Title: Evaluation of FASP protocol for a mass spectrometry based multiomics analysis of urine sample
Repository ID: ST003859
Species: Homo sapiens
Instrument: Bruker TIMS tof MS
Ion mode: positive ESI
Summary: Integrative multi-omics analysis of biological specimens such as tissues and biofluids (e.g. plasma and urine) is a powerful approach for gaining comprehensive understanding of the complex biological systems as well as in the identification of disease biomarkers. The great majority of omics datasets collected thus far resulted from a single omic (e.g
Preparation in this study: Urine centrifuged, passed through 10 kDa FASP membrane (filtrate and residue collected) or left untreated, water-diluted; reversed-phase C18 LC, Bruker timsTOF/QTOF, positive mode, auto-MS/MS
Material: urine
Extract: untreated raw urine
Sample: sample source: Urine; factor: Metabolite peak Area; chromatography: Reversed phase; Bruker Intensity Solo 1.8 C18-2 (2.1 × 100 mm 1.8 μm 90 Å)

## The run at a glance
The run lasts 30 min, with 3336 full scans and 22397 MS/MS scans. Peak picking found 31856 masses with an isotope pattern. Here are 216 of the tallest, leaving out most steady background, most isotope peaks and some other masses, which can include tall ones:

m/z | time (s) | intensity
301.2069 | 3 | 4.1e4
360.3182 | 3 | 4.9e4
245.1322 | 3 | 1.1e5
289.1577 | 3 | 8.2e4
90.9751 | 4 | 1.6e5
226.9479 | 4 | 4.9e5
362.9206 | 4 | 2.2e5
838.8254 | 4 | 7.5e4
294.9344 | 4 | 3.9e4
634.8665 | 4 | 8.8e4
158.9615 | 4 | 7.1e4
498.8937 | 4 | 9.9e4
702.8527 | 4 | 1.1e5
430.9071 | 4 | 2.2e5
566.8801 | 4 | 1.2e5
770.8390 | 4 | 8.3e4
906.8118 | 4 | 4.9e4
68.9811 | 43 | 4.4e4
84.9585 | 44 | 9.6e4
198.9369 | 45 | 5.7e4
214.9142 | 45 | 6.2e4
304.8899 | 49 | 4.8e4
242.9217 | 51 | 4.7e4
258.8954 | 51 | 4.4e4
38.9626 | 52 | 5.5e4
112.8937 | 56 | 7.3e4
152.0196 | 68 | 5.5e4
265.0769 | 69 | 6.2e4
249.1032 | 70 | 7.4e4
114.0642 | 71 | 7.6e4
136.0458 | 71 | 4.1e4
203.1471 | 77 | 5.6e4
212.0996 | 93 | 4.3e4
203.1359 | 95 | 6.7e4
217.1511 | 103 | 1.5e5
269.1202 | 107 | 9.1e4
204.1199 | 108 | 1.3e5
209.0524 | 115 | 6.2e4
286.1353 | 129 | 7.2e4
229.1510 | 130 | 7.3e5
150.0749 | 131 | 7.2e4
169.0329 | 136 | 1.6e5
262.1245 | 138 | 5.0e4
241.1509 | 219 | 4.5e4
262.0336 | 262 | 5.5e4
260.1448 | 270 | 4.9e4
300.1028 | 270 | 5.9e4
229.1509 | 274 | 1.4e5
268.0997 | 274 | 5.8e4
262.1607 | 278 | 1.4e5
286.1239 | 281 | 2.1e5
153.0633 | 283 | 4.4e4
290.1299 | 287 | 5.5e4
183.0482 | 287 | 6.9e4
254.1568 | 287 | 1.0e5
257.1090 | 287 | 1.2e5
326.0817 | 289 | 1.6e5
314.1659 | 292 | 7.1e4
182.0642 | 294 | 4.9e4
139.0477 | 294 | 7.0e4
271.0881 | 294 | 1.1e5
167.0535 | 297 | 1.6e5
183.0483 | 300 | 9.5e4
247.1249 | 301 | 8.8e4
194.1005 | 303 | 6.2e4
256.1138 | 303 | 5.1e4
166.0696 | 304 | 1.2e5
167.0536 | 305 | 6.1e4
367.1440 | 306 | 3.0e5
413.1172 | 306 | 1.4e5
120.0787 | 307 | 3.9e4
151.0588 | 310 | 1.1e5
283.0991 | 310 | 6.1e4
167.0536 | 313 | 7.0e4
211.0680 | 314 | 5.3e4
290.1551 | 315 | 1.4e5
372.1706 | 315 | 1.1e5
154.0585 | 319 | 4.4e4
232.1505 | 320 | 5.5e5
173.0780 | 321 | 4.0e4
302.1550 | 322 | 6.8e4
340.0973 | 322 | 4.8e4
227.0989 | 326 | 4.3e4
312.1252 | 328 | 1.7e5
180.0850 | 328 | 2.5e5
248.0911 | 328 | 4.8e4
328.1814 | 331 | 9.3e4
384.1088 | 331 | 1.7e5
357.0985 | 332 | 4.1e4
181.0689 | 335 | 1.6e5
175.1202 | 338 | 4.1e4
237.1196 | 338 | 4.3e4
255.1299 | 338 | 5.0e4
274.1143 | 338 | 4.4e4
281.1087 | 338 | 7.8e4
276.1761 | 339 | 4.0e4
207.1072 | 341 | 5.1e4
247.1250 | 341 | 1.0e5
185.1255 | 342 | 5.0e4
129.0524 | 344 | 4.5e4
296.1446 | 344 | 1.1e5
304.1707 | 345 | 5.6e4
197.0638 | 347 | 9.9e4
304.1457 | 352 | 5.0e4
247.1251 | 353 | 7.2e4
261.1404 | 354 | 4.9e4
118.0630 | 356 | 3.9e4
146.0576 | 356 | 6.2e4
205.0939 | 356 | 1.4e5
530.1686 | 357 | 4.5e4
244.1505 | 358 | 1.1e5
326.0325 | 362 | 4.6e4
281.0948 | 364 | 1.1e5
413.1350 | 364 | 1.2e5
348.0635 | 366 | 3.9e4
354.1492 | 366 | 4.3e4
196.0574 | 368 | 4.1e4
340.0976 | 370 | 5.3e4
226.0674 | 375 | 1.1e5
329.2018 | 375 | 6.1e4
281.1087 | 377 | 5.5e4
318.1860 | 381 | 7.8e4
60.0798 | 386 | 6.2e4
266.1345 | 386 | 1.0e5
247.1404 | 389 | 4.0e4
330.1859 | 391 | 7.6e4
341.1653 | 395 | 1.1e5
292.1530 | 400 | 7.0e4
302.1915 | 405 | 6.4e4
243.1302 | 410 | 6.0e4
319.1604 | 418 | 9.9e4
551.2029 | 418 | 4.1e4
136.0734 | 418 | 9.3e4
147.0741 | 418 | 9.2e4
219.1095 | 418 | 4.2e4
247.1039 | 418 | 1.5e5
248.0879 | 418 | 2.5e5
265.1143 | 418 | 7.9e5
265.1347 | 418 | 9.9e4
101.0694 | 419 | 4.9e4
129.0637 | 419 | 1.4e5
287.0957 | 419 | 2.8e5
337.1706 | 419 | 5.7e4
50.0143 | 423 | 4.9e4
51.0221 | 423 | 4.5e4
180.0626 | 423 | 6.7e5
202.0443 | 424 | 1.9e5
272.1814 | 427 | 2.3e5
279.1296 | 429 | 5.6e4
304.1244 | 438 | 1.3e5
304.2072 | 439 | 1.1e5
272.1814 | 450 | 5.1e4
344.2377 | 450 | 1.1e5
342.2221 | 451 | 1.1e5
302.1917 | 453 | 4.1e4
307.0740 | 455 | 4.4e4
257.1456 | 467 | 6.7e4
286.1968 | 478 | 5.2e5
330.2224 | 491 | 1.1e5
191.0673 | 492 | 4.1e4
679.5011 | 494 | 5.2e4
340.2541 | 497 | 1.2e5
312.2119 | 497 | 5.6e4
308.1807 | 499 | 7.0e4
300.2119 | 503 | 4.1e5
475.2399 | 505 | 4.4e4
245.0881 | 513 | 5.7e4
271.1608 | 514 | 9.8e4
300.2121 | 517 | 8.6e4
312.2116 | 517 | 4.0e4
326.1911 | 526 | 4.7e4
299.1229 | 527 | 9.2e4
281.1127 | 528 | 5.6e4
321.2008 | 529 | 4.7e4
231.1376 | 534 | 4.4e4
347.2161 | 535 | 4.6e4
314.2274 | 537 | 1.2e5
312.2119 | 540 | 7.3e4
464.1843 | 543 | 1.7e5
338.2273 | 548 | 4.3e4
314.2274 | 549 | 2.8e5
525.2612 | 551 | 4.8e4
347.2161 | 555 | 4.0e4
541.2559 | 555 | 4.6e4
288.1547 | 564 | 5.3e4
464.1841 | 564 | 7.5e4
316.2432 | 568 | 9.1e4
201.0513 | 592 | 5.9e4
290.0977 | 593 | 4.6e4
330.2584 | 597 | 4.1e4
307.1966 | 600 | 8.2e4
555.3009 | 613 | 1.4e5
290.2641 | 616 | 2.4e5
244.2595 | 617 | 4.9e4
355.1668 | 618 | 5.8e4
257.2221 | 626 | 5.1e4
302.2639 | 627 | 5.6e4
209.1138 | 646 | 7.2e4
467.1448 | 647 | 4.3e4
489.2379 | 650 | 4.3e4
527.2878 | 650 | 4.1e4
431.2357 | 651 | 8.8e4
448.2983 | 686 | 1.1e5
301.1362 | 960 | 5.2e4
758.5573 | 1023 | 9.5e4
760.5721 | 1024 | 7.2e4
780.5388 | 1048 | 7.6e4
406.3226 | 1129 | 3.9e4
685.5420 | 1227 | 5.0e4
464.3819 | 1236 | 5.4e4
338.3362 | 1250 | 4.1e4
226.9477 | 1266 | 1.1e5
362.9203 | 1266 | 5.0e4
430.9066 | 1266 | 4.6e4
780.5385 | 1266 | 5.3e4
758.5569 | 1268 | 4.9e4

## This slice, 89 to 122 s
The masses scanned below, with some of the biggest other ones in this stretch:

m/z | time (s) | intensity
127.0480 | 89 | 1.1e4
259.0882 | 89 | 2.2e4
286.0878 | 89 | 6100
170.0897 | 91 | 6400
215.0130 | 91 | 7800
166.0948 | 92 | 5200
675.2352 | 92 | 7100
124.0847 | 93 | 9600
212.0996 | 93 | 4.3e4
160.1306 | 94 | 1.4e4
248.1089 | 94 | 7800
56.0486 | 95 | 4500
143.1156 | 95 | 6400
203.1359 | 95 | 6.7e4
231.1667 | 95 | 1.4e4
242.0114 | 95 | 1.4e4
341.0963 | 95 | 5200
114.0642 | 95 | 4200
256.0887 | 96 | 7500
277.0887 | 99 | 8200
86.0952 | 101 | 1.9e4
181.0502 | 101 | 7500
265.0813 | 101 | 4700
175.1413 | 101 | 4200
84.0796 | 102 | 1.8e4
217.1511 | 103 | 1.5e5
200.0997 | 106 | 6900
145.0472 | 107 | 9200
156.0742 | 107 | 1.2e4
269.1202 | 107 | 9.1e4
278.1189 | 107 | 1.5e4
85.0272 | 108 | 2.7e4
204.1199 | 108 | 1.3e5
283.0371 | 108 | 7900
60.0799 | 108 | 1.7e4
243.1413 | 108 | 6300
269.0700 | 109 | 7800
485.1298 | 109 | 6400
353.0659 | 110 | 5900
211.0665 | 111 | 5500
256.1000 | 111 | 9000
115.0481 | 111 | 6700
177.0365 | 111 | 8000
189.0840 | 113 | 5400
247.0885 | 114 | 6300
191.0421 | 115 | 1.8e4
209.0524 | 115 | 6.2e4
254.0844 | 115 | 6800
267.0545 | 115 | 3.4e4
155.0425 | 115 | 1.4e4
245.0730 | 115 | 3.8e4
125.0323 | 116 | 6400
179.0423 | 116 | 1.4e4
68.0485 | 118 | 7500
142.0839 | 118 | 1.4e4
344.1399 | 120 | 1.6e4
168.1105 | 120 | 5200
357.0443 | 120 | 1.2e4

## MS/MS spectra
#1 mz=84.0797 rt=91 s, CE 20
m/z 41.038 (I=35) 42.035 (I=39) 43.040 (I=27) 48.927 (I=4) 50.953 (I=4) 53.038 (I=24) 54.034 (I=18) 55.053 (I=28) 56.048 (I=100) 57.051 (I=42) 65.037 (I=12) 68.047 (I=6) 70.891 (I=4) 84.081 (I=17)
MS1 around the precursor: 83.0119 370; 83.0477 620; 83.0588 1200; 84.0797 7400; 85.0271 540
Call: The ion is C5H10N+. May be an in-source fragment. Confidence 1.00.
Peak formulas, by exact mass: 84.081: C5H10N+ (precursor) | 56.048: C3H6N+ loss of C2H4 | 55.053: C4H7+ loss of CH3N | 54.034: C3H4N+ loss of C2H6 | 53.038: C4H5+ loss of CH5N | 42.035: C2H4N+ loss of C3H6 | 41.038: C3H5+ loss of C2H5N

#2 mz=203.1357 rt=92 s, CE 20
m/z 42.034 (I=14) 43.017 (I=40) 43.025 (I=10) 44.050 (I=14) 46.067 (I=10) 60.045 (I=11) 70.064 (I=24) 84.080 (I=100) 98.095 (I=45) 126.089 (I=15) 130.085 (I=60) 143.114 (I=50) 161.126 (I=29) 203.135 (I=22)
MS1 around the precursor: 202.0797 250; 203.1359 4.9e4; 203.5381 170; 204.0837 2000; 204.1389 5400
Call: C9H19N2O3+; most likely C9H18N2O3 as [M+H]+. No structure assigned. Confidence 0.97. Likely class: Carboxylic acids and derivatives.
Possible structures for C9H18N2O3 [M+H]+ (probability): N2-acetyl,N6-methyllysine, CNCCCCC(NC(C)=O)C(=O)O (21%) | something else (79%)
Peak formulas, by exact mass: 161.126: C7H17N2O2+ loss of C2H2O | 130.085: C6H12NO2+ loss of C3H7NO | 126.089: C7H12NO+ loss of C2H7NO2 | 98.095: C6H12N+ loss of C3H7NO3 | 84.080: C5H10N+ loss of C4H9NO3 | 70.064: C4H8N+ loss of C5H11NO3 | 60.045: C2H6NO+ loss of C7H13NO2 | 46.067: C2H8N+ loss of C7H11NO3 | 44.050: C2H6N+ loss of C7H13NO3 | 43.017: C2H3O+ loss of C7H16N2O2 | 42.034: C2H4N+ loss of C7H15NO3

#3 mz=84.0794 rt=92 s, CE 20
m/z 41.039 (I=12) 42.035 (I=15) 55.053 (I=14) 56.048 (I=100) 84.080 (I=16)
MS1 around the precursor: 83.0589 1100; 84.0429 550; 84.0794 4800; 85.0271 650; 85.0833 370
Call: The ion is C5H10N+. May be an in-source fragment. Confidence 0.92.
Peak formulas, by exact mass: 84.080: C5H10N+ (precursor) | 56.048: C3H6N+ loss of C2H4 | 55.053: C4H7+ loss of CH3N | 42.035: C2H4N+ loss of C3H6 | 41.039: C3H5+ loss of C2H5N

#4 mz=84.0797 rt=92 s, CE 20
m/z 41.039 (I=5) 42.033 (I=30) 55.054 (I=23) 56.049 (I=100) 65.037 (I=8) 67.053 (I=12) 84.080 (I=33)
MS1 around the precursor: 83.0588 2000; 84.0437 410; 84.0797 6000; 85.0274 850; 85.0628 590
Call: The ion is C5H10N+. May be an in-source fragment. Confidence 1.00.
Peak formulas, by exact mass: 84.080: C5H10N+ (precursor) | 67.053: C5H7+ loss of NH3 | 56.049: C3H6N+ loss of C2H4 | 55.054: C4H7+ loss of CH3N | 42.033: C2H4N+ loss of C3H6 | 41.039: C3H5+ loss of C2H5N

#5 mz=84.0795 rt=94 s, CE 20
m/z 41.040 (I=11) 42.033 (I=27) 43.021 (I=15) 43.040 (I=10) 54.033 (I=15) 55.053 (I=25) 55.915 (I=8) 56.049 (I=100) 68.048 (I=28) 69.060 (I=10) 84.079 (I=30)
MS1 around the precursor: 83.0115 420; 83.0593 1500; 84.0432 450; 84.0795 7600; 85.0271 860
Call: The ion is C5H10N+. May be an in-source fragment. Confidence 1.00.
Peak formulas, by exact mass: 84.079: C5H10N+ (precursor) | 68.048: C4H6N+ loss of CH4 | 56.049: C3H6N+ loss of C2H4 | 55.053: C4H7+ loss of CH3N | 54.033: C3H4N+ loss of C2H6 | 42.033: C2H4N+ loss of C3H6 | 41.040: C3H5+ loss of C2H5N

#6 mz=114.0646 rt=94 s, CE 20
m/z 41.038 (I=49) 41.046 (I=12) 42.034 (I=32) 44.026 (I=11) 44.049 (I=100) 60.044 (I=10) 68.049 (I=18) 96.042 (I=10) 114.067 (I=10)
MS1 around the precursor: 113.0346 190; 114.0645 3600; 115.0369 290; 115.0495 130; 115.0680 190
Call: C4H8N3O+; most likely C4H7N3O as [M+H]+. No structure assigned. Confidence 0.94.
Peak formulas, by exact mass: 114.067: C4H8N3O+ (precursor) | 60.044: C2H6NO+ loss of C2H2N2 | 44.049: C2H6N+ loss of C2H2N2O | 42.034: C2H4N+ loss of C2H4N2O | 41.038: C3H5+ loss of CH3N3O

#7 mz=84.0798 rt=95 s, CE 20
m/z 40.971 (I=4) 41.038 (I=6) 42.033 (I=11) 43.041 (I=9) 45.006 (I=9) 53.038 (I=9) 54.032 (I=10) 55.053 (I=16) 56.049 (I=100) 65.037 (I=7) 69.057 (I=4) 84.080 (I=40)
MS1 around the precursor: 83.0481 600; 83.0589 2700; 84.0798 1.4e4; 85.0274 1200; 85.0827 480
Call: The ion is C5H10N+. May be an in-source fragment. Confidence 1.00.
Peak formulas, by exact mass: 84.080: C5H10N+ (precursor) | 56.049: C3H6N+ loss of C2H4 | 55.053: C4H7+ loss of CH3N | 54.032: C3H4N+ loss of C2H6 | 53.038: C4H5+ loss of CH5N | 42.033: C2H4N+ loss of C3H6 | 41.038: C3H5+ loss of C2H5N

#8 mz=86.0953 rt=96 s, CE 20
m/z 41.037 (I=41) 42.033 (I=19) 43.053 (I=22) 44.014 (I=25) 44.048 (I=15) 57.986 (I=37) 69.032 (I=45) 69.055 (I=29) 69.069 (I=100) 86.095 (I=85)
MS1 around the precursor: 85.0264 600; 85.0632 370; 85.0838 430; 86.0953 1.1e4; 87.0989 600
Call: C5H12N+; most likely C5H11N as [M+H]+. No structure assigned. Confidence 0.74.
Possible structures for C5H11N [M+H]+ (probability): Piperidine, C1CCNCC1 (24%) | something else (76%)
Peak formulas, by exact mass: 86.095: C5H12N+ (precursor) | 69.069: C5H9+ loss of NH3 | 44.048: C2H6N+ loss of C3H6 | 43.053: C3H7+ loss of C2H5N | 42.033: C2H4N+ loss of C3H8 | 41.037: C3H5+ loss of C2H7N

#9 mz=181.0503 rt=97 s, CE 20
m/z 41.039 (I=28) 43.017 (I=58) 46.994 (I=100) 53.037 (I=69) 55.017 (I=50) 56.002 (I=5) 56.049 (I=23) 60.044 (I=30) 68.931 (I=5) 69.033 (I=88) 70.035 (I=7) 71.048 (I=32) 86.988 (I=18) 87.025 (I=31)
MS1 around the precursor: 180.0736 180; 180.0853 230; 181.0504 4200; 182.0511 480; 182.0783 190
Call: Ion formula probably C6H13O4S+. A better scan would help confirm this. Confidence 0.73.
Peak formulas, by exact mass: 87.025: C4H7S+ loss of C2H6O4 | 86.988: C3H3OS+ | 71.048: C4H7O+ loss of C2H6O3S | 69.033: C4H5O+ | 55.017: C3H3O+ | 53.037: C4H5+ | 46.994: CH3S+ loss of C5H10O4 | 43.017: C2H3O+ loss of C4H10O3S | 41.039: C3H5+ loss of C3H8O4S

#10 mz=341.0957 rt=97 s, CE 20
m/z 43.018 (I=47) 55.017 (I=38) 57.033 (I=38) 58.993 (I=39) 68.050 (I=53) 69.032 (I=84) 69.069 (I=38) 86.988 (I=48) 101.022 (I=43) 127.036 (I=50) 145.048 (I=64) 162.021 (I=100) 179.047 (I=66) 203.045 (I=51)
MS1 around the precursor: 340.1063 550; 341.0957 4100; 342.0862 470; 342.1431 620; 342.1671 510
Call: Low-mass fragments fit 69.069 C5H9+, 57.033 C3H5O+, 55.017 C3H3O+, 43.018 C2H3O+.

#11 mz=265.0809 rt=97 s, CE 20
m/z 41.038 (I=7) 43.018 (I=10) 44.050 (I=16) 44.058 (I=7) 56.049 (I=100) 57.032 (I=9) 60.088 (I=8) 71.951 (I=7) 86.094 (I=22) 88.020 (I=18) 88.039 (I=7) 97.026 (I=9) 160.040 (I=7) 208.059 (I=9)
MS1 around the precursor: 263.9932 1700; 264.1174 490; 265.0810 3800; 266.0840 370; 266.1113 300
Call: Formula candidates: C12H13N2O5+ 0.37; C10H12F3N2O3+ 0.11. Low-mass fragments fit 88.039 C3H6NO2+, 86.094 C5H12N+, 57.032 C3H5O+, 56.049 C3H6N+, 44.050 C2H6N+, 43.018 C2H3O+, 41.038 C3H5+.

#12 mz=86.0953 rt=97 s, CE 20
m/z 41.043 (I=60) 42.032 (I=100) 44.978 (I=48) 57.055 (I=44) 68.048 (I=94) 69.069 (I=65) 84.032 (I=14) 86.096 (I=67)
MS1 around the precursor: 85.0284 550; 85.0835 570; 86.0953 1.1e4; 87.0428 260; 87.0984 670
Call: Ion formula probably C5H12N+. A better scan would help confirm this. Much of the strong signal is not assigned to this ion.

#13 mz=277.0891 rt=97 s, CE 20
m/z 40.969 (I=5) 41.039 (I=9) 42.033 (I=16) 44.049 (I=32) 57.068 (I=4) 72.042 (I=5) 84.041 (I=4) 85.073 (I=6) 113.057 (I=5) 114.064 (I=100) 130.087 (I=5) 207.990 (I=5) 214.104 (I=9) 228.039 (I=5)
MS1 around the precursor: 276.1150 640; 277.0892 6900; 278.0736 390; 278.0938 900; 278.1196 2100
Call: Ion formula probably C12H13N4O4+. A better scan would help confirm this. Confidence 0.78.
Peak formulas, by exact mass: 228.039: C11H6N3O3+ | 114.064: C4H8N3O+ loss of C8H5NO3 | 57.068: C4H9+ | 44.049: C2H6N+ | 42.033: C2H4N+ | 41.039: C3H5+

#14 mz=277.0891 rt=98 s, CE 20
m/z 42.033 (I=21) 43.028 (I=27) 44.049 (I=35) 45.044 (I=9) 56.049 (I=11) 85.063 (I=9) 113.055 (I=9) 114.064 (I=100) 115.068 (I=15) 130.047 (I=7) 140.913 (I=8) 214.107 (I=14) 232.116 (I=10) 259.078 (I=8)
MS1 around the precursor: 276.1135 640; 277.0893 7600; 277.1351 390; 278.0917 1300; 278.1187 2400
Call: Ion formula probably C12H13N4O4+. A better scan would help confirm this. Confidence 0.78.
Peak formulas, by exact mass: 114.064: C4H8N3O+ loss of C8H5NO3 | 85.063: C5H9O+ loss of C7H4N4O3 | 56.049: C3H6N+ | 44.049: C2H6N+ | 42.033: C2H4N+

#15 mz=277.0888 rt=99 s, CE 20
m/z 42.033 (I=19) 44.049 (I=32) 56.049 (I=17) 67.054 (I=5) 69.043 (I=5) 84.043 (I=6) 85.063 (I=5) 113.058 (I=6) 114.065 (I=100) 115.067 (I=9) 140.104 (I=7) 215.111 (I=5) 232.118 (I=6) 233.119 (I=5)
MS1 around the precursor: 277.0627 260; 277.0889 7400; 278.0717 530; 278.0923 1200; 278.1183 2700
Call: Ion formula probably C12H13N4O4+. A better scan would help confirm this. Confidence 0.77.
Peak formulas, by exact mass: 114.065: C4H8N3O+ loss of C8H5NO3 | 84.043: C4H6NO+ loss of C8H7N3O3 | 69.043: C3H5N2+ | 67.054: C5H7+ | 56.049: C3H6N+ | 44.049: C2H6N+ | 42.033: C2H4N+

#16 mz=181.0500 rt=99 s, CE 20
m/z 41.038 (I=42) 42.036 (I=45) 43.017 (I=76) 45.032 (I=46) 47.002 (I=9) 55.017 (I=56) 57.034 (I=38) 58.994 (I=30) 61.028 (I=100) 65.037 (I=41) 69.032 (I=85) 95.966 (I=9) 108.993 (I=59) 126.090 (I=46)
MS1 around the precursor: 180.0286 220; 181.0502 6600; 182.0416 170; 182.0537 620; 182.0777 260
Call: Ion formula probably C6H13O4S+. A better scan would help confirm this. Confidence 0.73.
Peak formulas, by exact mass: 108.993: C2H5O3S+ loss of C4H8O | 69.032: C4H5O+ | 65.037: C5H5+ | 61.028: C2H5O2+ loss of C4H8O2S | 58.994: C2H3S+ loss of C4H10O4 | 57.034: C3H5O+ loss of C3H8O3S | 55.017: C3H3O+ | 45.032: C2H5O+ loss of C4H8O3S | 43.017: C2H3O+ loss of C4H10O3S | 41.038: C3H5+ loss of C3H8O4S

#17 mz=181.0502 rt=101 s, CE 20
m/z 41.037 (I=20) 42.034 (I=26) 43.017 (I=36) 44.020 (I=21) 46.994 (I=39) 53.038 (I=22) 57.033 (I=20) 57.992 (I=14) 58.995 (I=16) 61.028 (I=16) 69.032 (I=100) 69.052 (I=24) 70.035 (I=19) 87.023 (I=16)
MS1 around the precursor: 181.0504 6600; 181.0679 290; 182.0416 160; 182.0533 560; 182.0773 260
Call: Ion formula probably C6H13O4S+. A better scan would help confirm this. Confidence 0.73.
Peak formulas, by exact mass: 69.032: C4H5O+ | 61.028: C2H5O2+ loss of C4H8O2S | 58.995: C2H3S+ loss of C4H10O4 | 57.033: C3H5O+ loss of C3H8O3S | 53.038: C4H5+ | 46.994: CH3S+ loss of C5H10O4 | 43.017: C2H3O+ loss of C4H10O3S | 41.037: C3H5+ loss of C3H8O4S

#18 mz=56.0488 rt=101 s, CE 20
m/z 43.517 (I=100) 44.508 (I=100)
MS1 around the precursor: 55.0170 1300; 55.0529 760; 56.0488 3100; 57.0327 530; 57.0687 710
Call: Ion formula probably C3H6N+. May be an in-source fragment. Much of the strong signal is not assigned to this ion.

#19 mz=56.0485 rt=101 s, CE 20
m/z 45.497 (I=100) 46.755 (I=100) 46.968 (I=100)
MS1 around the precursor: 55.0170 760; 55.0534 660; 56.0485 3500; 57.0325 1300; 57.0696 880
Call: Ion formula probably C3H6N+. May be an in-source fragment.

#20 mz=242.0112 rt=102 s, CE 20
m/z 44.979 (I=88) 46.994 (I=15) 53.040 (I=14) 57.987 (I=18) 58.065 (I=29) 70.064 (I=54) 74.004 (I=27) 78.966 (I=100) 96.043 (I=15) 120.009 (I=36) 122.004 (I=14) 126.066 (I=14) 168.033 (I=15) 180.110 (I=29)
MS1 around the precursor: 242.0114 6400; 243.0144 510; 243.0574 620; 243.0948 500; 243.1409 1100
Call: C6H12NO5S2+; most likely C6H11NO5S2 as [M+H]+. No structure assigned. A better scan would help confirm this. Confidence 0.78.
Possible structures for C6H11NO5S2 [M+H]+ (probability): 3-Mercaptolactate-cysteine disulfide, NC(CSSCC(O)C(=O)O)C(=O)O (24%) | something else (76%)
Peak formulas, by exact mass: 168.033: C4H10NO4S+ loss of C2H2OS | 122.004: C6H4NS+ | 120.009: C3H6NO2S+ loss of C3H6O3S | 96.043: C5H6NO+ | 78.966: CH3S2+ loss of C5H9NO5 | 74.004: C2H4NS+ loss of C4H8O5S | 70.064: C4H8N+ loss of C2H4O5S2 | 58.065: C3H8N+ loss of C3H4O5S2 | 53.040: C4H5+ loss of C2H7NO5S2 | 46.994: CH3S+ loss of C5H9NO5S | 44.979: CHS+ loss of C5H11NO5S

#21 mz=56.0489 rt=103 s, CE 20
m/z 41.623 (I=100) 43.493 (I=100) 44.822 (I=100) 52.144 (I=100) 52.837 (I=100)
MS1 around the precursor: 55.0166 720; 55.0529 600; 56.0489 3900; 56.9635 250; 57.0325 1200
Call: Ion formula probably C3H6N+. May be an in-source fragment. Much of the strong signal is not assigned to this ion.

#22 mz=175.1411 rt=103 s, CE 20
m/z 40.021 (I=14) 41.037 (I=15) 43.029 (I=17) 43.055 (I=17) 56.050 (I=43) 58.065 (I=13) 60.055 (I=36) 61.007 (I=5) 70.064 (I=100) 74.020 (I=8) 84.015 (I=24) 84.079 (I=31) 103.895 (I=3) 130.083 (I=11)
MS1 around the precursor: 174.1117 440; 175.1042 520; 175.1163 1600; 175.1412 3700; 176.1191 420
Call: Ion formula probably C8H19N2O2+. A better scan would help confirm this. Confidence 0.88.
Peak formulas, by exact mass: 84.079: C5H10N+ loss of C3H9NO2 | 70.064: C4H8N+ loss of C4H11NO2 | 58.065: C3H8N+ loss of C5H11NO2 | 56.050: C3H6N+ loss of C5H13NO2 | 43.055: C3H7+ loss of C5H12N2O2 | 41.037: C3H5+ loss of C5H14N2O2

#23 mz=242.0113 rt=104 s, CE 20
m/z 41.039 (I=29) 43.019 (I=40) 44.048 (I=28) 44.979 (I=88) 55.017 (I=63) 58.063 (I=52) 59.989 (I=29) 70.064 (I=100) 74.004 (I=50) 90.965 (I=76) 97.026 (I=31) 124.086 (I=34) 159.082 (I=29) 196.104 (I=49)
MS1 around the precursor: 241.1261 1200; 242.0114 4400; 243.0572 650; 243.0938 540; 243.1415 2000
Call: C6H12NO5S2+; most likely C6H11NO5S2 as [M+H]+. No structure assigned. A better scan would help confirm this. Confidence 0.80.
Possible structures for C6H11NO5S2 [M+H]+ (probability): 3-Mercaptolactate-cysteine disulfide, NC(CSSCC(O)C(=O)O)C(=O)O (24%) | something else (76%)
Peak formulas, by exact mass: 97.026: C5H5O2+ | 90.965: C2H3S2+ loss of C4H9NO5 | 70.064: C4H8N+ loss of C2H4O5S2 | 59.989: CH2NS+ loss of C5H10O5S | 58.063: C3H8N+ loss of C3H4O5S2 | 55.017: C3H3O+ loss of C3H9NO4S2 | 44.979: CHS+ loss of C5H11NO5S | 44.048: C2H6N+ loss of C4H6O5S2 | 43.019: C2H3O+ loss of C4H9NO4S2 | 41.039: C3H5+

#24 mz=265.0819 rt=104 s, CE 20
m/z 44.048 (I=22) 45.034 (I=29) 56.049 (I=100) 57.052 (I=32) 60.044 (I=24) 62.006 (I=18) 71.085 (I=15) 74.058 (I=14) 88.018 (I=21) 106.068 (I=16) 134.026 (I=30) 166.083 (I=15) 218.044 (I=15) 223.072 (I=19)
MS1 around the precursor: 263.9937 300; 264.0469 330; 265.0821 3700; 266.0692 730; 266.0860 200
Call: Neutral losses: C2H2O to 223.072, C8H13NO5 to 62.006. Low-mass fragments fit 74.058 C3H8NO+, 71.085 C5H11+, 60.044 C2H6NO+, 56.049 C3H6N+, 45.034 C2H5O+, 44.048 C2H6N+.

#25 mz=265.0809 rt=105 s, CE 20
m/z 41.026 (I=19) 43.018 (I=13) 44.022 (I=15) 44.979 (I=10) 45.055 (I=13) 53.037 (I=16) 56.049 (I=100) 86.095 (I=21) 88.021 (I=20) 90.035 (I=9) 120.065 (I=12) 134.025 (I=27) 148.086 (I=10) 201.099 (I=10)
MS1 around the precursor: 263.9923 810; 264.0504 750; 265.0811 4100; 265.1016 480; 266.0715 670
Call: Formula candidates: C12H13N2O5+ 0.40. Low-mass fragments fit 120.065 C4H10NO3+, 86.095 C5H12N+, 56.049 C3H6N+, 43.018 C2H3O+.

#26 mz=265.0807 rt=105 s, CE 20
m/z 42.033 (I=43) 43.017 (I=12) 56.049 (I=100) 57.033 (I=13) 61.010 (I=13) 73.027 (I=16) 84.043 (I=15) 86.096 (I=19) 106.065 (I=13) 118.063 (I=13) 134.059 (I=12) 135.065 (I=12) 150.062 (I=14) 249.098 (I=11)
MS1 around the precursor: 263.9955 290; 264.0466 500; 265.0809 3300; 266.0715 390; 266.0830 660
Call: Formula candidates: C12H13N2O5+ 0.52; C10H12F3N2O3+ 0.11. Top candidate: [M+H]+ of C12H12N2O5. If C12H13N2O5+: fragments: 134.059 C8H8NO+, 118.063 C8H8N+, 106.065 C7H8N+, 84.043 C4H6NO+, 73.027 C3H5O2+, 57.033 C3H5O+, 56.049 C3H6N+, 43.017 C2H3O+, 42.033 C2H4N+.

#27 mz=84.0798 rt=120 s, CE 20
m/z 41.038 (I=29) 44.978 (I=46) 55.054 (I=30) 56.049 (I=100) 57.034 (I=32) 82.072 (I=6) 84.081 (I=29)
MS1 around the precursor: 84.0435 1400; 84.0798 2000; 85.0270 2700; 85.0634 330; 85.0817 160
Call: The ion is C5H10N+. Confidence 1.00.
Possible structures for C5H11NO [M+H-H2O]+ (probability): Pentanamide, CCCCC(N)=O (13%) | 5-Aminopentanal, NCCCCC=O (3%) | something else (84%)
Peak formulas, by exact mass: 84.081: C5H10N+ (precursor) | 56.049: C3H6N+ loss of C2H4 | 55.054: C4H7+ loss of CH3N | 41.038: C3H5+ loss of C2H5N

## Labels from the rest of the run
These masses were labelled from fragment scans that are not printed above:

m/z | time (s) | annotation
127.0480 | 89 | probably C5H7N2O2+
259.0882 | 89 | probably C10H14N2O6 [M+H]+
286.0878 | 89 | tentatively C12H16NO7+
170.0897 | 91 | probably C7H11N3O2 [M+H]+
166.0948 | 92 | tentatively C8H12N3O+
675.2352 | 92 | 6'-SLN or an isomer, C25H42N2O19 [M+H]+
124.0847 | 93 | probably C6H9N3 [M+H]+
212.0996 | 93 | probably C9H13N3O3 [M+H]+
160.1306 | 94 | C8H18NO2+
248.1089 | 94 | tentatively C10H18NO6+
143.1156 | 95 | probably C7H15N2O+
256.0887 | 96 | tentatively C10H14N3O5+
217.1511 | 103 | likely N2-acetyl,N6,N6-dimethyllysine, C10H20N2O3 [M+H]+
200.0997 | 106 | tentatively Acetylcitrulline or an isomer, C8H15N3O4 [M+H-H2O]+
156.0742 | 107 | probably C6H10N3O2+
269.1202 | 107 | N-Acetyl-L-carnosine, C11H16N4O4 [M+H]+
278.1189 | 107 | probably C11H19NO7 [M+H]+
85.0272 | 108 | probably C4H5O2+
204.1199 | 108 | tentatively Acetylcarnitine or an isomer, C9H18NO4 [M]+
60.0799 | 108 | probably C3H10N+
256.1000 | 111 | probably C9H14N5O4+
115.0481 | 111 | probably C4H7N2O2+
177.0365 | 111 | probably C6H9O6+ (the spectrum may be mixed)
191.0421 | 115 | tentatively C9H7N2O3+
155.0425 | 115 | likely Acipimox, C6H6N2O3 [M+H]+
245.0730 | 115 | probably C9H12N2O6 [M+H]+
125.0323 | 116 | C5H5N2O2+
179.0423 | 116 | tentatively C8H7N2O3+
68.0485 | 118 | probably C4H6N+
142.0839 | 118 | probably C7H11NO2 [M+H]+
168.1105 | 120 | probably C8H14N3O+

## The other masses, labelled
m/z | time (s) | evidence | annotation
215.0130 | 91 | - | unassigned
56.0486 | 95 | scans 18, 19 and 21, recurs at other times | tentatively C3H6N+ (the spectrum may be mixed) (perhaps background, or a peak's tail)
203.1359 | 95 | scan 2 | probably C9H18N2O3 [M+H]+
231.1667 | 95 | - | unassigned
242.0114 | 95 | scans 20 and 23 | probably C6H11NO5S2 [M+H]+
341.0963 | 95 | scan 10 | unassigned
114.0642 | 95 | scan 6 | probably C4H7N3O [M+H]+
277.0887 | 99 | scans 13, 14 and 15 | tentatively C12H13N4O4+
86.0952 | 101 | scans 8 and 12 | probably C5H11N [M+H]+
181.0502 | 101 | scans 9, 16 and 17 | tentatively C6H13O4S+
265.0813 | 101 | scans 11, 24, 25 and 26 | unassigned
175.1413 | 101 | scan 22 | tentatively C8H19N2O2+
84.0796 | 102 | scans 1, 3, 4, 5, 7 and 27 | C5H10N+
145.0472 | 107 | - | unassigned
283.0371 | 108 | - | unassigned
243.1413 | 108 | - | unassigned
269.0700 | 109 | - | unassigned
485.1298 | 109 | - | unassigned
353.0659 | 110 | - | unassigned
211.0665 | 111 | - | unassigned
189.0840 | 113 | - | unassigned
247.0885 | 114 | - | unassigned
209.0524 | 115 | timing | probably [M+H-2H2O]+ of the molecule that gives 245.0730 (C9H12N2O6)
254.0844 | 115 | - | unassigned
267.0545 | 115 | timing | probably [M+Na]+ of the molecule that gives 245.0730 (C9H12N2O6)
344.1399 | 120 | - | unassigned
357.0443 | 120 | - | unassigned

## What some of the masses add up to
- At 115 s, 3 masses probably come from one molecule, C9H12N2O6: 245.0730 [M+H]+, 267.0545 [M+Na]+ and 209.0524 [M+H-2H2O]+.